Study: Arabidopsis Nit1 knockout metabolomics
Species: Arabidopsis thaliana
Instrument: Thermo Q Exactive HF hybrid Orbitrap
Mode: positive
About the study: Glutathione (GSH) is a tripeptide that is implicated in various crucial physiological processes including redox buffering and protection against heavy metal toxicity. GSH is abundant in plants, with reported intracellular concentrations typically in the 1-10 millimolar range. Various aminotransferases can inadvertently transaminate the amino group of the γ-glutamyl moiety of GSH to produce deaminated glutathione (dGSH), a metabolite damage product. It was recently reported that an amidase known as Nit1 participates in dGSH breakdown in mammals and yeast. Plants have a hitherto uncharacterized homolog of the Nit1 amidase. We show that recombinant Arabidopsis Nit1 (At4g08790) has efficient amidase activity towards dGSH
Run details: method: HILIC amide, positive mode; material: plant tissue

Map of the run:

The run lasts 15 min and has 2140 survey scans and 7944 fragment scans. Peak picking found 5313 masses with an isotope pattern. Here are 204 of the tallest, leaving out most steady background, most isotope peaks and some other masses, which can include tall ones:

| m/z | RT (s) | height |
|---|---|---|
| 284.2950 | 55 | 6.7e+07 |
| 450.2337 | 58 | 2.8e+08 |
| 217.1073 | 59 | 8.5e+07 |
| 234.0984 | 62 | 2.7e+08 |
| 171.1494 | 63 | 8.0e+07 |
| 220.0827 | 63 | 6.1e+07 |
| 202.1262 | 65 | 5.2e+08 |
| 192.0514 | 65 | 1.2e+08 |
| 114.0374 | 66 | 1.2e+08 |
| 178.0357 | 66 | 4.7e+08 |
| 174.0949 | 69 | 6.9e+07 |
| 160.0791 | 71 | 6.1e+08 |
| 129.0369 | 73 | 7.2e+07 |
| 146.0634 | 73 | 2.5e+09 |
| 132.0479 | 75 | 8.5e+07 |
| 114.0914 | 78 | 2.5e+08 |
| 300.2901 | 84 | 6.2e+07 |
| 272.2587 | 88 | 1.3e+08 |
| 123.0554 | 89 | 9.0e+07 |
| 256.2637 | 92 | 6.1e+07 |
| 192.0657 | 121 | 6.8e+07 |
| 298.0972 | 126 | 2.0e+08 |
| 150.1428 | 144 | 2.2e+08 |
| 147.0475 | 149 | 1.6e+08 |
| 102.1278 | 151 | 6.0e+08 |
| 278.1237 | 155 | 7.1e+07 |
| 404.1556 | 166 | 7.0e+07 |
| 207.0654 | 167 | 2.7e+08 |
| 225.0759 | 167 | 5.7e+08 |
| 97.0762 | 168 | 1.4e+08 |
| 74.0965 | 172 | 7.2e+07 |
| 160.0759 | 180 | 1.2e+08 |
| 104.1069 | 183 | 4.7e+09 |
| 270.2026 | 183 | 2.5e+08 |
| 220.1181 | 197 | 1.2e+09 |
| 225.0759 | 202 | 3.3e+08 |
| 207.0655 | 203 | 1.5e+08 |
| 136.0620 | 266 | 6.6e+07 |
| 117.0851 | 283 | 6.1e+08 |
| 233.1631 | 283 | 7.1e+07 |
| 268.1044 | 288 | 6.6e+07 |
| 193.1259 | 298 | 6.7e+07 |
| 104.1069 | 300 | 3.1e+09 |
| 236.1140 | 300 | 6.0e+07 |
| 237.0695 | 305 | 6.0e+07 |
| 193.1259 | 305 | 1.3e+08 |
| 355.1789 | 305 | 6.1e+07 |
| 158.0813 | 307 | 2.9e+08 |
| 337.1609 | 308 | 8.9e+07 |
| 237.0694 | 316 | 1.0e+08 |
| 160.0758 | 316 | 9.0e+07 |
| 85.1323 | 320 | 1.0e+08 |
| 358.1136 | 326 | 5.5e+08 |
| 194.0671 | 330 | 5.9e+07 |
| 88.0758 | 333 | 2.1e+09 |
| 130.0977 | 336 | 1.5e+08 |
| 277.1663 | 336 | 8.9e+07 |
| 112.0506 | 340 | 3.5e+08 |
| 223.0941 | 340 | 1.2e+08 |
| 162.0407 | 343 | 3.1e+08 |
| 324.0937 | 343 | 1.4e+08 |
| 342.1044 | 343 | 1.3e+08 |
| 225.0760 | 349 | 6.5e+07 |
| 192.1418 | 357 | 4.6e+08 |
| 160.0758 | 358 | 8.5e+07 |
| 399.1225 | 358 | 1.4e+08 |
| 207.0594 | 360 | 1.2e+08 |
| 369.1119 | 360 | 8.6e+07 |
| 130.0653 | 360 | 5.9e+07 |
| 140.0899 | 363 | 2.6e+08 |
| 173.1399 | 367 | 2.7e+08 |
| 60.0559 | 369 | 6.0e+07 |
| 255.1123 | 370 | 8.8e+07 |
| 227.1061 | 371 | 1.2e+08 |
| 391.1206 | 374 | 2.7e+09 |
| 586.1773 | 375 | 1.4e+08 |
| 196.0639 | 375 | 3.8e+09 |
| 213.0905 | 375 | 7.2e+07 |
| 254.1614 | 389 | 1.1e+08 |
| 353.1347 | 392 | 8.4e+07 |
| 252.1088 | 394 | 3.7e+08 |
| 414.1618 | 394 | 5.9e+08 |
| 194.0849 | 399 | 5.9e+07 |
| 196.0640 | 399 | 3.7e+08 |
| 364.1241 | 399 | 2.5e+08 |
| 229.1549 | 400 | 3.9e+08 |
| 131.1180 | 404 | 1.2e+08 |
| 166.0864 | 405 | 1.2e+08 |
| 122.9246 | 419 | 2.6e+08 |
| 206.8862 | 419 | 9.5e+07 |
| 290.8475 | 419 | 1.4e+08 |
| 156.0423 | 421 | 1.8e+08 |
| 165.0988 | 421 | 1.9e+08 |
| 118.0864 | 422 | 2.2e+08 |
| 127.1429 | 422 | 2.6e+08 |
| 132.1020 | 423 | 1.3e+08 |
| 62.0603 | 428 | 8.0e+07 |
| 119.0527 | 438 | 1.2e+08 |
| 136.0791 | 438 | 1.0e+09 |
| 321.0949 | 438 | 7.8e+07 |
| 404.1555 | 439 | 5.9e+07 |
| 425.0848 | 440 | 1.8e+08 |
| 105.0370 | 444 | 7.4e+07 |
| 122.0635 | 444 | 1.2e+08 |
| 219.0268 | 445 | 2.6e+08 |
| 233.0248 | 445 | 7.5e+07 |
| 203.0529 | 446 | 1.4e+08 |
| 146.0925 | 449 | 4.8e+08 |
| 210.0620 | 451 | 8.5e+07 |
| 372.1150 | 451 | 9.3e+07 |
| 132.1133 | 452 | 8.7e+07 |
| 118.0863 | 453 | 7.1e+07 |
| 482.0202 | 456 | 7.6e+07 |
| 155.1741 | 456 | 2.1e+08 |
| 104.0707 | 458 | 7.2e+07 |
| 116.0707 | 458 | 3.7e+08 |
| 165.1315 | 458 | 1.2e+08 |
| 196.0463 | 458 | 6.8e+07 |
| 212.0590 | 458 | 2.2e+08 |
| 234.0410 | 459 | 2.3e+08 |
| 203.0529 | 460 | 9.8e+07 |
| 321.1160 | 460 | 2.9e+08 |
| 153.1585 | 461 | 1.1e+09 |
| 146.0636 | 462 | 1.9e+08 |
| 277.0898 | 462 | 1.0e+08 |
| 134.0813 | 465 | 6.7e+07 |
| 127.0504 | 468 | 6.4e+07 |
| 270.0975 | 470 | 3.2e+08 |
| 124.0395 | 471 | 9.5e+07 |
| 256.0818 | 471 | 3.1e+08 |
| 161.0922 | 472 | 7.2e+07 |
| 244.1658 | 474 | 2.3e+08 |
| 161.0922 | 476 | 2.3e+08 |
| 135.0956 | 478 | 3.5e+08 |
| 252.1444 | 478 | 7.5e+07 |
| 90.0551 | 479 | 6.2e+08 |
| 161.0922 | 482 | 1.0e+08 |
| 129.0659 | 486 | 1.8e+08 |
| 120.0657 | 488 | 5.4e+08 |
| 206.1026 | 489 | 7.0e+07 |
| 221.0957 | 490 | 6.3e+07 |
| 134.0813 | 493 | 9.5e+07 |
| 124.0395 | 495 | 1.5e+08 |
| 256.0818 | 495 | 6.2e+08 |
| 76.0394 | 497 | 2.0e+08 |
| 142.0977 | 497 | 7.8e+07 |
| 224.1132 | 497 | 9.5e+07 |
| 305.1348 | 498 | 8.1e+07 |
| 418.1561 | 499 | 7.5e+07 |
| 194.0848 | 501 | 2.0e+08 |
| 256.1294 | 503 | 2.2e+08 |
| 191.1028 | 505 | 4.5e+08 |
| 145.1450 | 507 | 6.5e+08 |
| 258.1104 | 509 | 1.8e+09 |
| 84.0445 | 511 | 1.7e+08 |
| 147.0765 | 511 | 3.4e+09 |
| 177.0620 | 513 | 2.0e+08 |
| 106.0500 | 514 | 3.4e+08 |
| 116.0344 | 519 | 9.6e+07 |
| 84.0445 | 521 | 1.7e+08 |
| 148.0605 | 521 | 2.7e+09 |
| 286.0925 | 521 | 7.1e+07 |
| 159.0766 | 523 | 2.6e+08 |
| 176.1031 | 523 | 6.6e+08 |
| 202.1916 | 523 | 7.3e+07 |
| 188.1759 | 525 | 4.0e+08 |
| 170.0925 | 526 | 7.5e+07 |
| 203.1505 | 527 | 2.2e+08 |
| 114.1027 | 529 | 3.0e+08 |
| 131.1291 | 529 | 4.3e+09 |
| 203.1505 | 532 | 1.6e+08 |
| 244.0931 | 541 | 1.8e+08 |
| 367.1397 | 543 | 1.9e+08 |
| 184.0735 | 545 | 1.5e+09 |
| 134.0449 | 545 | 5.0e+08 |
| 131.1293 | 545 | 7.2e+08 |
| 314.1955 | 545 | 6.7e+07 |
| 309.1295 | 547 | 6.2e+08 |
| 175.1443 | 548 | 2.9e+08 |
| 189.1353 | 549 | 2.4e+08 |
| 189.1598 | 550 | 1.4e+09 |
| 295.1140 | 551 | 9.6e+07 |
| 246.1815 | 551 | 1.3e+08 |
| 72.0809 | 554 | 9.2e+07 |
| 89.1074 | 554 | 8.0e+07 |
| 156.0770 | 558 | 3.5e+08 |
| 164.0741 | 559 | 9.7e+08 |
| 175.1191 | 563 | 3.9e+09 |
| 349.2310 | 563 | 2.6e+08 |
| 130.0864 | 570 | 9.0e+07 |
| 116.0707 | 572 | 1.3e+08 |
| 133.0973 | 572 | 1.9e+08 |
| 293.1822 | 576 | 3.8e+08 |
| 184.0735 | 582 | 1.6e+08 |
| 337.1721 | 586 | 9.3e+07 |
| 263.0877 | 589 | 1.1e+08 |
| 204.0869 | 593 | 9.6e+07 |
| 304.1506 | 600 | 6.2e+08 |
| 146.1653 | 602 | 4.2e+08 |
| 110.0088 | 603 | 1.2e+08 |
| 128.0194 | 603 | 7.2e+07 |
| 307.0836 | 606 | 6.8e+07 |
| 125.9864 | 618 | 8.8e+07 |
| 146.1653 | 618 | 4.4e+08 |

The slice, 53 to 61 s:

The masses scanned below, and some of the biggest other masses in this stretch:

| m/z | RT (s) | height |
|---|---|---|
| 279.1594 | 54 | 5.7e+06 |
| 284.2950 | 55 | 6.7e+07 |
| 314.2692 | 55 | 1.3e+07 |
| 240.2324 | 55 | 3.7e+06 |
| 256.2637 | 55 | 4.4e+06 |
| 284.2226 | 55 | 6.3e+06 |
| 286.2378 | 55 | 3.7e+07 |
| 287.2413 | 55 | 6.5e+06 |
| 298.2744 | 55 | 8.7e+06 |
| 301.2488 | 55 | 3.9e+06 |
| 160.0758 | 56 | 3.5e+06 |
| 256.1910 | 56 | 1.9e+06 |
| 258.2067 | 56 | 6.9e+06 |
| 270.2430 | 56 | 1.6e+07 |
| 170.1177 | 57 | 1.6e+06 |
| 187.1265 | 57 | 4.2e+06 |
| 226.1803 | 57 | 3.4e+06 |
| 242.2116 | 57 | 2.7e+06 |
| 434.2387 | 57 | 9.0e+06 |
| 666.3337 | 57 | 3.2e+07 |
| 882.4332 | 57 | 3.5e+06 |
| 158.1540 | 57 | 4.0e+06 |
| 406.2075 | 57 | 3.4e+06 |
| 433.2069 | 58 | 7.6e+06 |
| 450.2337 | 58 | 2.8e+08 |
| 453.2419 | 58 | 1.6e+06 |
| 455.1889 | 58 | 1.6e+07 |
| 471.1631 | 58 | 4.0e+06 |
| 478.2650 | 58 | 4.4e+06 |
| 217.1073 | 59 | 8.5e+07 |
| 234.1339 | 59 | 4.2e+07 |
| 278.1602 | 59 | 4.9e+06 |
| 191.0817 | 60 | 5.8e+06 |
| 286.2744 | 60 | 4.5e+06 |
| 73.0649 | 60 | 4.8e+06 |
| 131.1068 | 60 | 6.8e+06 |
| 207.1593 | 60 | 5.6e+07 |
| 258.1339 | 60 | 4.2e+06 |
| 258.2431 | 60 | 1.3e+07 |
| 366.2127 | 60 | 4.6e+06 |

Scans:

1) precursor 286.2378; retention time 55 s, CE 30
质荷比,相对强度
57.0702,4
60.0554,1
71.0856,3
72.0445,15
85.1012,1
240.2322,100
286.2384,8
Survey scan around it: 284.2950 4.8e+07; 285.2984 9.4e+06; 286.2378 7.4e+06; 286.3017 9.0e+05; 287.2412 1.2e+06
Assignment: C16H32NO3+; most likely C16H31NO3 as [M+H]+. No structure assigned.
Fragment ions:
- 57.0702 C4H9+
- 72.0445 C3H6NO+
- 240.2322 C15H30NO+ (CH2O2 lost)
- 286.2384 C16H32NO3+ (precursor)
Ranked candidates for C16H31NO3 [M+H]+:
- CCCCCCCCCCCN1CC(O)CC1C(=O)O (0.42)
- 5-oxo-5-(undecylamino)pentanoic acid, CCCCCCCCCCCNC(=O)CCCC(=O)O (0.05)
- 14-(dimethylamino)-14-oxotetradecanoic acid, CN(C)C(=O)CCCCCCCCCCCCC(=O)O (0.05)
- something else (0.48)

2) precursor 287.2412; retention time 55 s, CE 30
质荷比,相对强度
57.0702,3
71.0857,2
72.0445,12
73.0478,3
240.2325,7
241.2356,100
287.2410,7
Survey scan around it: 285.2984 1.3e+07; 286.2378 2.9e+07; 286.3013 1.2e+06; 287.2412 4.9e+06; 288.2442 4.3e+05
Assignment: Composition C16H32NO3+; not identified further. What was isolated is the M+1 isotope of that ion.

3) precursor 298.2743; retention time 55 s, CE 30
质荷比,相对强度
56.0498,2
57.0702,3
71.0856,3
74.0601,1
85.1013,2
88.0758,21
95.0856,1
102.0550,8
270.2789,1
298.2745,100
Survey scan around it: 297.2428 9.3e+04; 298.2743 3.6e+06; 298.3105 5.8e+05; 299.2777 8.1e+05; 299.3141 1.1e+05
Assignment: Composition C18H36NO2+; not identified further.
Fragment ions:
- 56.0498 C3H6N+
- 57.0702 C4H9+
- 71.0856 C5H11+
- 74.0601 C3H8NO+
- 85.1013 C6H13+
- 88.0758 C4H10NO+
- 102.0550 C4H8NO2+ (C14H28 lost)
- 298.2745 C18H36NO2+ (precursor)

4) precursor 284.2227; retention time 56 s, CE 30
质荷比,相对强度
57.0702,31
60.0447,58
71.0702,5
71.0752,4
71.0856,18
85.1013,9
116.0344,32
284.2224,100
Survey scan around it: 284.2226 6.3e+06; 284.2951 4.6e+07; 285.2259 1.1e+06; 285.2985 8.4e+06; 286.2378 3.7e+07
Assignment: Composition C16H30NO3+; not identified further.
Fragment ions:
- 57.0702 C4H9+
- 60.0447 C2H6NO+
- 71.0856 C5H11+
- 85.1013 C6H13+ (C10H17NO3 lost)
- 116.0344 C4H6NO3+ (C12H24 lost)
- 284.2224 C16H30NO3+ (precursor)

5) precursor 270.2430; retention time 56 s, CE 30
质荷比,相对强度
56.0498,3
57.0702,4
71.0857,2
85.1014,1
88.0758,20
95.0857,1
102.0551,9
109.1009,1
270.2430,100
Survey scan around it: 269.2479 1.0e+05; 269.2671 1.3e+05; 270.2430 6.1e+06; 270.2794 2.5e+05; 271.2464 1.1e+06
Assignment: C16H32NO2+; most likely C16H31NO2 as [M+H]+. No structure assigned.
Fragment ions:
- 56.0498 C3H6N+
- 57.0702 C4H9+
- 71.0857 C5H11+ (C11H21NO2 lost)
- 85.1014 C6H13+ (C10H19NO2 lost)
- 88.0758 C4H10NO+ (C12H22O lost)
- 95.0857 C7H11+ (C9H21NO2 lost)
- 102.0551 C4H8NO2+ (C12H24 lost)
- 270.2430 C16H32NO2+ (precursor)

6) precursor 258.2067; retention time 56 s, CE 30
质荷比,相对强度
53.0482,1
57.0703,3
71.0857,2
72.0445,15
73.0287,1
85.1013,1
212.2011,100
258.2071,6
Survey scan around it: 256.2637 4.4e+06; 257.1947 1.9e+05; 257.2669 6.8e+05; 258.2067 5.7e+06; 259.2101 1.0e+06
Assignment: C14H28NO3+; most likely C14H27NO3 as [M+H]+. No structure assigned. Likely class: Carboxylic acids and derivatives.
Fragment ions:
- 72.0445 C3H6NO+ (C11H22O2 lost)
- 212.2011 C13H26NO+ (CH2O2 lost)
- 258.2071 C14H28NO3+ (precursor)

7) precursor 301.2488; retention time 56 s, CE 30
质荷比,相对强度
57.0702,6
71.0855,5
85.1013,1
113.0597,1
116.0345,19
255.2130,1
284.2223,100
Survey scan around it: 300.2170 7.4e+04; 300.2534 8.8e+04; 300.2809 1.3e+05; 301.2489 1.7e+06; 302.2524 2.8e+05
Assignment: Composition C16H33N2O3+; not identified further.
Fragment ions:
- 57.0702 C4H9+
- 71.0855 C5H11+
- 116.0345 C4H6NO3+ (C12H27N lost)
- 284.2223 C16H30NO3+ (NH3 lost)

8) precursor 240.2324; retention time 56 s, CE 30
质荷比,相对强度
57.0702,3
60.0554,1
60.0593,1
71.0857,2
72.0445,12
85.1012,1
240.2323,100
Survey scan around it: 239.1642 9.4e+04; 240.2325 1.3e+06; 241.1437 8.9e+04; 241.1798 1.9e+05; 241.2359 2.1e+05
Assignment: Comes out with scan 1, whose fragments include this mass, so it may be a piece broken off in the ion source. Without that clue: Composition C15H30NO+; not identified further.
Fragment ions:
- 57.0702 C4H9+ (C11H21NO lost)
- 71.0857 C5H11+ (C10H19NO lost)
- 72.0445 C3H6NO+ (C12H24 lost)
- 85.1012 C6H13+ (C9H17NO lost)
- 240.2323 C15H30NO+ (precursor)

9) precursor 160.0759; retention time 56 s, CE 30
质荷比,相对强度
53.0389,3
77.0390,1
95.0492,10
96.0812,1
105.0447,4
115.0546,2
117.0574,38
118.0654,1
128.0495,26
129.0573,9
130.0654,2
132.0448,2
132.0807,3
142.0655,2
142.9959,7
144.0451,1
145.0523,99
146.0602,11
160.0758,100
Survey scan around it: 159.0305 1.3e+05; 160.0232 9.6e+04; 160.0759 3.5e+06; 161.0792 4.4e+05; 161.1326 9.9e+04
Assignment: Composition C10H10NO+; not identified further.
Fragment ions:
- 95.0492 C6H7O+ (C4H3N lost)
- 117.0574 C8H7N+•
- 128.0495 C9H6N+ (CH4O lost)
- 145.0523 C9H7NO+•
- 146.0602 C9H8NO+ (CH2 lost)
- 160.0758 C10H10NO+ (precursor)

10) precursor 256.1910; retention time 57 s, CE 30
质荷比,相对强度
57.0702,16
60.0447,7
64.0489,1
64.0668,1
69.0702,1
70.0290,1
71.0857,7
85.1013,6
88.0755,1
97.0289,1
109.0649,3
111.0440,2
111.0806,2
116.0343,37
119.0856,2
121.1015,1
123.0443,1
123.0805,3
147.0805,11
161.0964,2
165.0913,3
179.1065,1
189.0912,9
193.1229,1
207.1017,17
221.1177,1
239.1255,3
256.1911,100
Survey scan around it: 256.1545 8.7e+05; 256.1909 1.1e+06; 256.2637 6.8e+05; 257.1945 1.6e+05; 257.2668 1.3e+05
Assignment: Tentative composition C14H26NO3+. The spectrum may be mixed.
Fragment ions:
- 57.0702 C4H9+ (C10H17NO3 lost)
- 60.0447 C2H6NO+ (C12H20O2 lost)
- 70.0290 C3H4NO+ (C11H22O2 lost)
- 71.0857 C5H11+ (C9H15NO3 lost)
- 85.1013 C6H13+ (C8H13NO3 lost)
- 109.0649 C7H9O+ (C7H17NO2 lost)
- 111.0440 C6H7O2+ (C8H19NO lost)
- 111.0806 C7H11O+ (C7H15NO2 lost)
- 116.0343 C4H6NO3+ (C10H20 lost)
- 119.0856 C9H11+
- 123.0805 C8H11O+ (C6H15NO2 lost)
- 161.0964 C11H13O+
- 256.1911 C14H26NO3+ (precursor)

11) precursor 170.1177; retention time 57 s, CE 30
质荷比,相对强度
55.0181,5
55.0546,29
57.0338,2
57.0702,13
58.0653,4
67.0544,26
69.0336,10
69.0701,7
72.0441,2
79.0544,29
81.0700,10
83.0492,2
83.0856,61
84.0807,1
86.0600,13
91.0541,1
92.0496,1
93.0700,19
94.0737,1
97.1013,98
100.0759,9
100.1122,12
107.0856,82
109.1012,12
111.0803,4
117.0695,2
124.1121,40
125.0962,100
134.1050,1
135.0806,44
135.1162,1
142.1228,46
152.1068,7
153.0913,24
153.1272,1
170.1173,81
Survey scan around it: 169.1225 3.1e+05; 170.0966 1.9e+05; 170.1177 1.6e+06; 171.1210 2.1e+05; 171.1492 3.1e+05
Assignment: Composition C9H16NO2+; not identified further.
Fragment ions:
- 55.0181 C3H3O+ (C6H13NO lost)
- 55.0546 C4H7+ (C5H9NO2 lost)
- 57.0702 C4H9+ (C5H7NO2 lost)
- 67.0544 C5H7+ (C4H9NO2 lost)
- 69.0336 C4H5O+ (C5H11NO lost)
- 69.0701 C5H9+ (C4H7NO2 lost)
- 79.0544 C6H7+ (C3H9NO2 lost)
- 81.0700 C6H9+ (C3H7NO2 lost)
- 83.0856 C6H11+ (C3H5NO2 lost)
- 86.0600 C4H8NO+ (C5H8O lost)
- 93.0700 C7H9+ (C2H7NO2 lost)
- 97.1013 C7H13+ (C2H3NO2 lost)
- 100.0759 C5H10NO+ (C4H6O lost)
- 100.1122 C6H14N+ (C3H2O2 lost)
- 107.0856 C8H11+ (CH5NO2 lost)
- 109.1012 C8H13+ (CH3NO2 lost)
- 111.0803 C7H11O+ (C2H5NO lost)
- 124.1121 C8H14N+ (CH2O2 lost)
- 125.0962 C8H13O+ (CH3NO lost)
- 135.0806 C9H11O+ (H2O + NH3 lost)
- 142.1228 C8H16NO+ (CO lost)
- 152.1068 C9H14NO+ (H2O lost)
- 153.0913 C9H13O2+ (NH3 lost)
- 170.1173 C9H16NO2+ (precursor)
Ranked candidates for C9H17NO3 [M+H-H2O]+:
- 9-amino-9-oxononanoic acid, NC(=O)CCCCCCCC(=O)O (0.10)
- something else (0.90)

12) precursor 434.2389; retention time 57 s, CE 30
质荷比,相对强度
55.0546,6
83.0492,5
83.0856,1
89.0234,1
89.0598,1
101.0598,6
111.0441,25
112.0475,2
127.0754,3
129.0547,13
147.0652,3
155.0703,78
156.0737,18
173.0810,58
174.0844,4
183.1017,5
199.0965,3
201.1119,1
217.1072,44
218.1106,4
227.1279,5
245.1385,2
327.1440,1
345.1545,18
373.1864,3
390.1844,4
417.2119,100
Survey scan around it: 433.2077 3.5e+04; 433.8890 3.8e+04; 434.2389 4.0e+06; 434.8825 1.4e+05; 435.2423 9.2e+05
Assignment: C20H36NO9+; most likely C20H32O9 as [M+NH4]+. No structure assigned.
Fragment ions:
- 55.0546 C4H7+
- 83.0492 C5H7O+
- 101.0598 C5H9O2+
- 111.0441 C6H7O2+
- 129.0547 C6H9O3+
- 155.0703 C8H11O3+
- 173.0810 C8H13O4+
- 183.1017 C10H15O3+
- 217.1072 C10H17O5+
- 227.1279 C12H19O4+
- 345.1545 C16H25O8+ (C4H11NO lost)
- 417.2119 C20H33O9+ (NH3 lost)
Ranked candidates for C20H32O9 [M+NH4]+:
- O=C1CCCCC(=O)OCCOCCOC(=O)CCCCC(=O)OCCCCO1 (in silico) (0.15)
- something else (0.85)

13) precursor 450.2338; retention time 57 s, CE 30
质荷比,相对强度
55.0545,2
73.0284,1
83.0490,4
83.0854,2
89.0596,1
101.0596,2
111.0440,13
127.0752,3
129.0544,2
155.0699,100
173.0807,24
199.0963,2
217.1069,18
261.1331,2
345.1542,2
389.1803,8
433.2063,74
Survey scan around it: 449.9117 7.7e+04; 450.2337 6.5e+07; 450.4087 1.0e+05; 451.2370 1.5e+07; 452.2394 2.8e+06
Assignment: [M+NH4]+ of C20H32O10, probably 1,4,7,14,17,20-hexaoxacyclohexacosane-8,13,21,26-tetrone, O=C1CCCCC(=O)OCCOCCOC(=O)CCCCC(=O)OCCOCCO1.
Fragment ions:
- 111.0440 C6H7O2+
- 155.0699 C8H11O3+
- 173.0807 C8H13O4+
- 217.1069 C10H17O5+
- 389.1803 C18H29O9+ (C2H7NO lost)
- 433.2063 C20H33O10+ (NH3 lost)
Ranked candidates for C20H32O10 [M+NH4]+:
- 1,4,7,14,17,20-hexaoxacyclohexacosane-8,13,21,26-tetrone, O=C1CCCCC(=O)OCCOCCOC(=O)CCCCC(=O)OCCOCCO1 (0.73)
- something else (0.27)

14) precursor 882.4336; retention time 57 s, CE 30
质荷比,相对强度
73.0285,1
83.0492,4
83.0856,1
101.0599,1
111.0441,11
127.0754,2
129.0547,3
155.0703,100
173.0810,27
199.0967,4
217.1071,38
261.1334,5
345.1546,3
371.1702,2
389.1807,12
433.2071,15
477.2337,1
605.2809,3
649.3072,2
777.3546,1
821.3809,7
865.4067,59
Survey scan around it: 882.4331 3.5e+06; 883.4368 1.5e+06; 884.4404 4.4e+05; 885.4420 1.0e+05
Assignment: Appears at about the same time as scan 13, and the two masses fit one molecule, C20H32O10, as [M+NH4]+ there and [2M+NH4]+ here. So this ion is probably C40H68NO20+.
Fragment ions:
- 111.0441 C6H7O2+
- 155.0703 C8H11O3+
- 173.0810 C8H13O4+
- 217.1071 C10H17O5+
- 261.1334 C12H21O6+
- 389.1807 C18H29O9+
- 433.2071 C20H33O10+
- 821.3809 C38H61O19+ (C2H7NO lost)
- 865.4067 C40H65O20+ (NH3 lost)

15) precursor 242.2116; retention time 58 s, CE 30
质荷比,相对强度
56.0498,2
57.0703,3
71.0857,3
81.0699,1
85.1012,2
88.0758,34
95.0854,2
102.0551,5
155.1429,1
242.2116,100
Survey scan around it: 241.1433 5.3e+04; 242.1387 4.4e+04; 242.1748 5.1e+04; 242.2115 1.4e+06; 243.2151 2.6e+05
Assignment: Composition C14H28NO2+; not identified further.
Fragment ions:
- 56.0498 C3H6N+ (C11H22O2 lost)
- 57.0703 C4H9+ (C10H19NO2 lost)
- 71.0857 C5H11+ (C9H17NO2 lost)
- 81.0699 C6H9+ (C8H19NO2 lost)
- 85.1012 C6H13+ (C8H15NO2 lost)
- 88.0758 C4H10NO+ (C10H18O lost)
- 95.0854 C7H11+ (C7H17NO2 lost)
- 102.0551 C4H8NO2+ (C10H20 lost)
- 155.1429 C10H19O+ (C4H9NO lost)
- 242.2116 C14H28NO2+ (precursor)

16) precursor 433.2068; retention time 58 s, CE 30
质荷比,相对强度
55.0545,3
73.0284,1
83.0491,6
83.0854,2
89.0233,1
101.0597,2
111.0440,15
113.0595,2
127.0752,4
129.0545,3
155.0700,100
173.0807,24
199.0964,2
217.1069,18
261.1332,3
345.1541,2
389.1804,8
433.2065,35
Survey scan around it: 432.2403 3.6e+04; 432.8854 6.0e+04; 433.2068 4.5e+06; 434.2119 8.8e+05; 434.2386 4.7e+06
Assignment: Comes out with scan 13, and the two masses fit one molecule, C20H32O10, as [M+NH4]+ there and [M+H]+ here. The ion is then C20H33O10+.
Fragment ions:
- 83.0491 C5H7O+
- 111.0440 C6H7O2+
- 155.0700 C8H11O3+
- 173.0807 C8H13O4+
- 217.1069 C10H17O5+
- 389.1804 C18H29O9+ (C2H4O lost)
- 433.2065 C20H33O10+ (precursor)

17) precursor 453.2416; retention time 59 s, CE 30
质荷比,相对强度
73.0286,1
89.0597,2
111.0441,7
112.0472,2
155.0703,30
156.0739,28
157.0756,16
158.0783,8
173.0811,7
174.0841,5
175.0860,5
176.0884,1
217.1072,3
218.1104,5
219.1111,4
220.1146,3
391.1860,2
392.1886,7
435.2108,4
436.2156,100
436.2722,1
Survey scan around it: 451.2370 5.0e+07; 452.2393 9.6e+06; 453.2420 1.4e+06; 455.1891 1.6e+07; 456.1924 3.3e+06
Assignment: Best formula C21H30F2N6O3 as [M+H]+; not identified further.
Fragment ions:
- 111.0441 C6H7O2+
- 155.0703 C8H11O3+
- 156.0739 C9H10F2+•
- 157.0756 C10H9N2+
- 174.0841 C7H10F2N3+
- 175.0860 C10H11N2O+
- 218.1104 C9H14F2N3O+
- 392.1886 C19H24F2N5O2+ (C2H7NO lost)
- 436.2156 C21H28F2N5O3+ (NH3 lost)

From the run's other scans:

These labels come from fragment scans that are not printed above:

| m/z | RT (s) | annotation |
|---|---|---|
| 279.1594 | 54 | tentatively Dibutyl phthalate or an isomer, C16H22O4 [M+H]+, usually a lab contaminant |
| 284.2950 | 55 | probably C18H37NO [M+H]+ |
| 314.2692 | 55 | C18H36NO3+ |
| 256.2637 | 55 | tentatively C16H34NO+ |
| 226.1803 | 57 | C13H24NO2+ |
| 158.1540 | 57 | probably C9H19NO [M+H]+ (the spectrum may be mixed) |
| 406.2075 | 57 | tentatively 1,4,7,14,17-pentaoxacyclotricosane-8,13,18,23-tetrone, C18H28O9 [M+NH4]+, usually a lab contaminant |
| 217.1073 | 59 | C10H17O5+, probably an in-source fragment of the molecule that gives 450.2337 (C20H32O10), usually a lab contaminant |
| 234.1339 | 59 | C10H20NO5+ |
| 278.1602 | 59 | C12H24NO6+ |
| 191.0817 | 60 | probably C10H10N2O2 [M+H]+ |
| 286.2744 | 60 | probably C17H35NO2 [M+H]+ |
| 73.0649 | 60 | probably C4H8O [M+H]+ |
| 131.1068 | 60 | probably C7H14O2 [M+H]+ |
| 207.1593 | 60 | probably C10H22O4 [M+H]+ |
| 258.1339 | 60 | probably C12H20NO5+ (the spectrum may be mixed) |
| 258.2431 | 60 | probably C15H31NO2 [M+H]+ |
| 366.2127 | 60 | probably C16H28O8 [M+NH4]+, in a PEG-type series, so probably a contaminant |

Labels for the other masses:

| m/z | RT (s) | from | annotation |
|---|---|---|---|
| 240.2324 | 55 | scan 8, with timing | C15H30NO+, probably an in-source fragment of the molecule that gives 286.2378 (C16H31NO3) |
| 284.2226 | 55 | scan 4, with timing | C16H30NO3+, probably an in-source fragment of the molecule that gives 301.2488 (C16H33N2O3+) |
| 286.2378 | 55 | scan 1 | probably C16H31NO3 [M+H]+ |
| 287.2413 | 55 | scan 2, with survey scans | probably an isotope peak of 286.2378 |
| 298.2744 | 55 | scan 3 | C18H36NO2+ |
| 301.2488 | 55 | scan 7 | C16H33N2O3+ |
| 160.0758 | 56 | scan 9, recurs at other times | C10H10NO+ (perhaps background, or a peak's tail) |
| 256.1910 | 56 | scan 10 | tentatively C14H26NO3+ (the spectrum may be mixed) |
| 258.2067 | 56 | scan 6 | probably C14H27NO3 [M+H]+ |
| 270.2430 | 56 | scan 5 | probably C16H31NO2 [M+H]+ |
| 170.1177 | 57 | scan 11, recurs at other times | C9H16NO2+ (perhaps background, or a peak's tail) |
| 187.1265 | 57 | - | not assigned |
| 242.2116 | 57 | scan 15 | C14H28NO2+ |
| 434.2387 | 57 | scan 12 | probably C20H32O9 [M+NH4]+ |
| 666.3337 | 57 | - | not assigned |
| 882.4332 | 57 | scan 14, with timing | probably [2M+NH4]+ of the molecule that gives 450.2337 (C20H32O10), usually a lab contaminant |
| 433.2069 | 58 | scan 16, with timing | probably [M+H]+ of the molecule that gives 450.2337 (C20H32O10), usually a lab contaminant |
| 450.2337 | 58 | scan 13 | likely 1,4,7,14,17,20-hexaoxacyclohexacosane-8,13,21,26-tetrone, C20H32O10 [M+NH4]+, usually a lab contaminant |
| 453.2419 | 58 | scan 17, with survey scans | probably an isotope peak of 450.2337, and not the ion that its scan alone suggests |
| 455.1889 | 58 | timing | probably [M+Na]+ of the molecule that gives 450.2337 (C20H32O10), usually a lab contaminant |
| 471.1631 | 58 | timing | probably [M+K]+ of the molecule that gives 450.2337 (C20H32O10), usually a lab contaminant |
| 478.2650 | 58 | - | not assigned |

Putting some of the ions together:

- At 55 s, 2 masses probably come from one molecule, C16H31NO3: 286.2378 [M+H]+ and 240.2324 fragment.
- At 58 s, 6 masses probably come from one molecule, likely 1,4,7,14,17,20-hexaoxacyclohexacosane-8,13,21,26-tetrone (C20H32O10), usually a lab contaminant: 450.2337 [M+NH4]+, 433.2069 [M+H]+, 455.1889 [M+Na]+, 471.1631 [M+K]+, 882.4332 [2M+NH4]+ and 217.1073 fragment.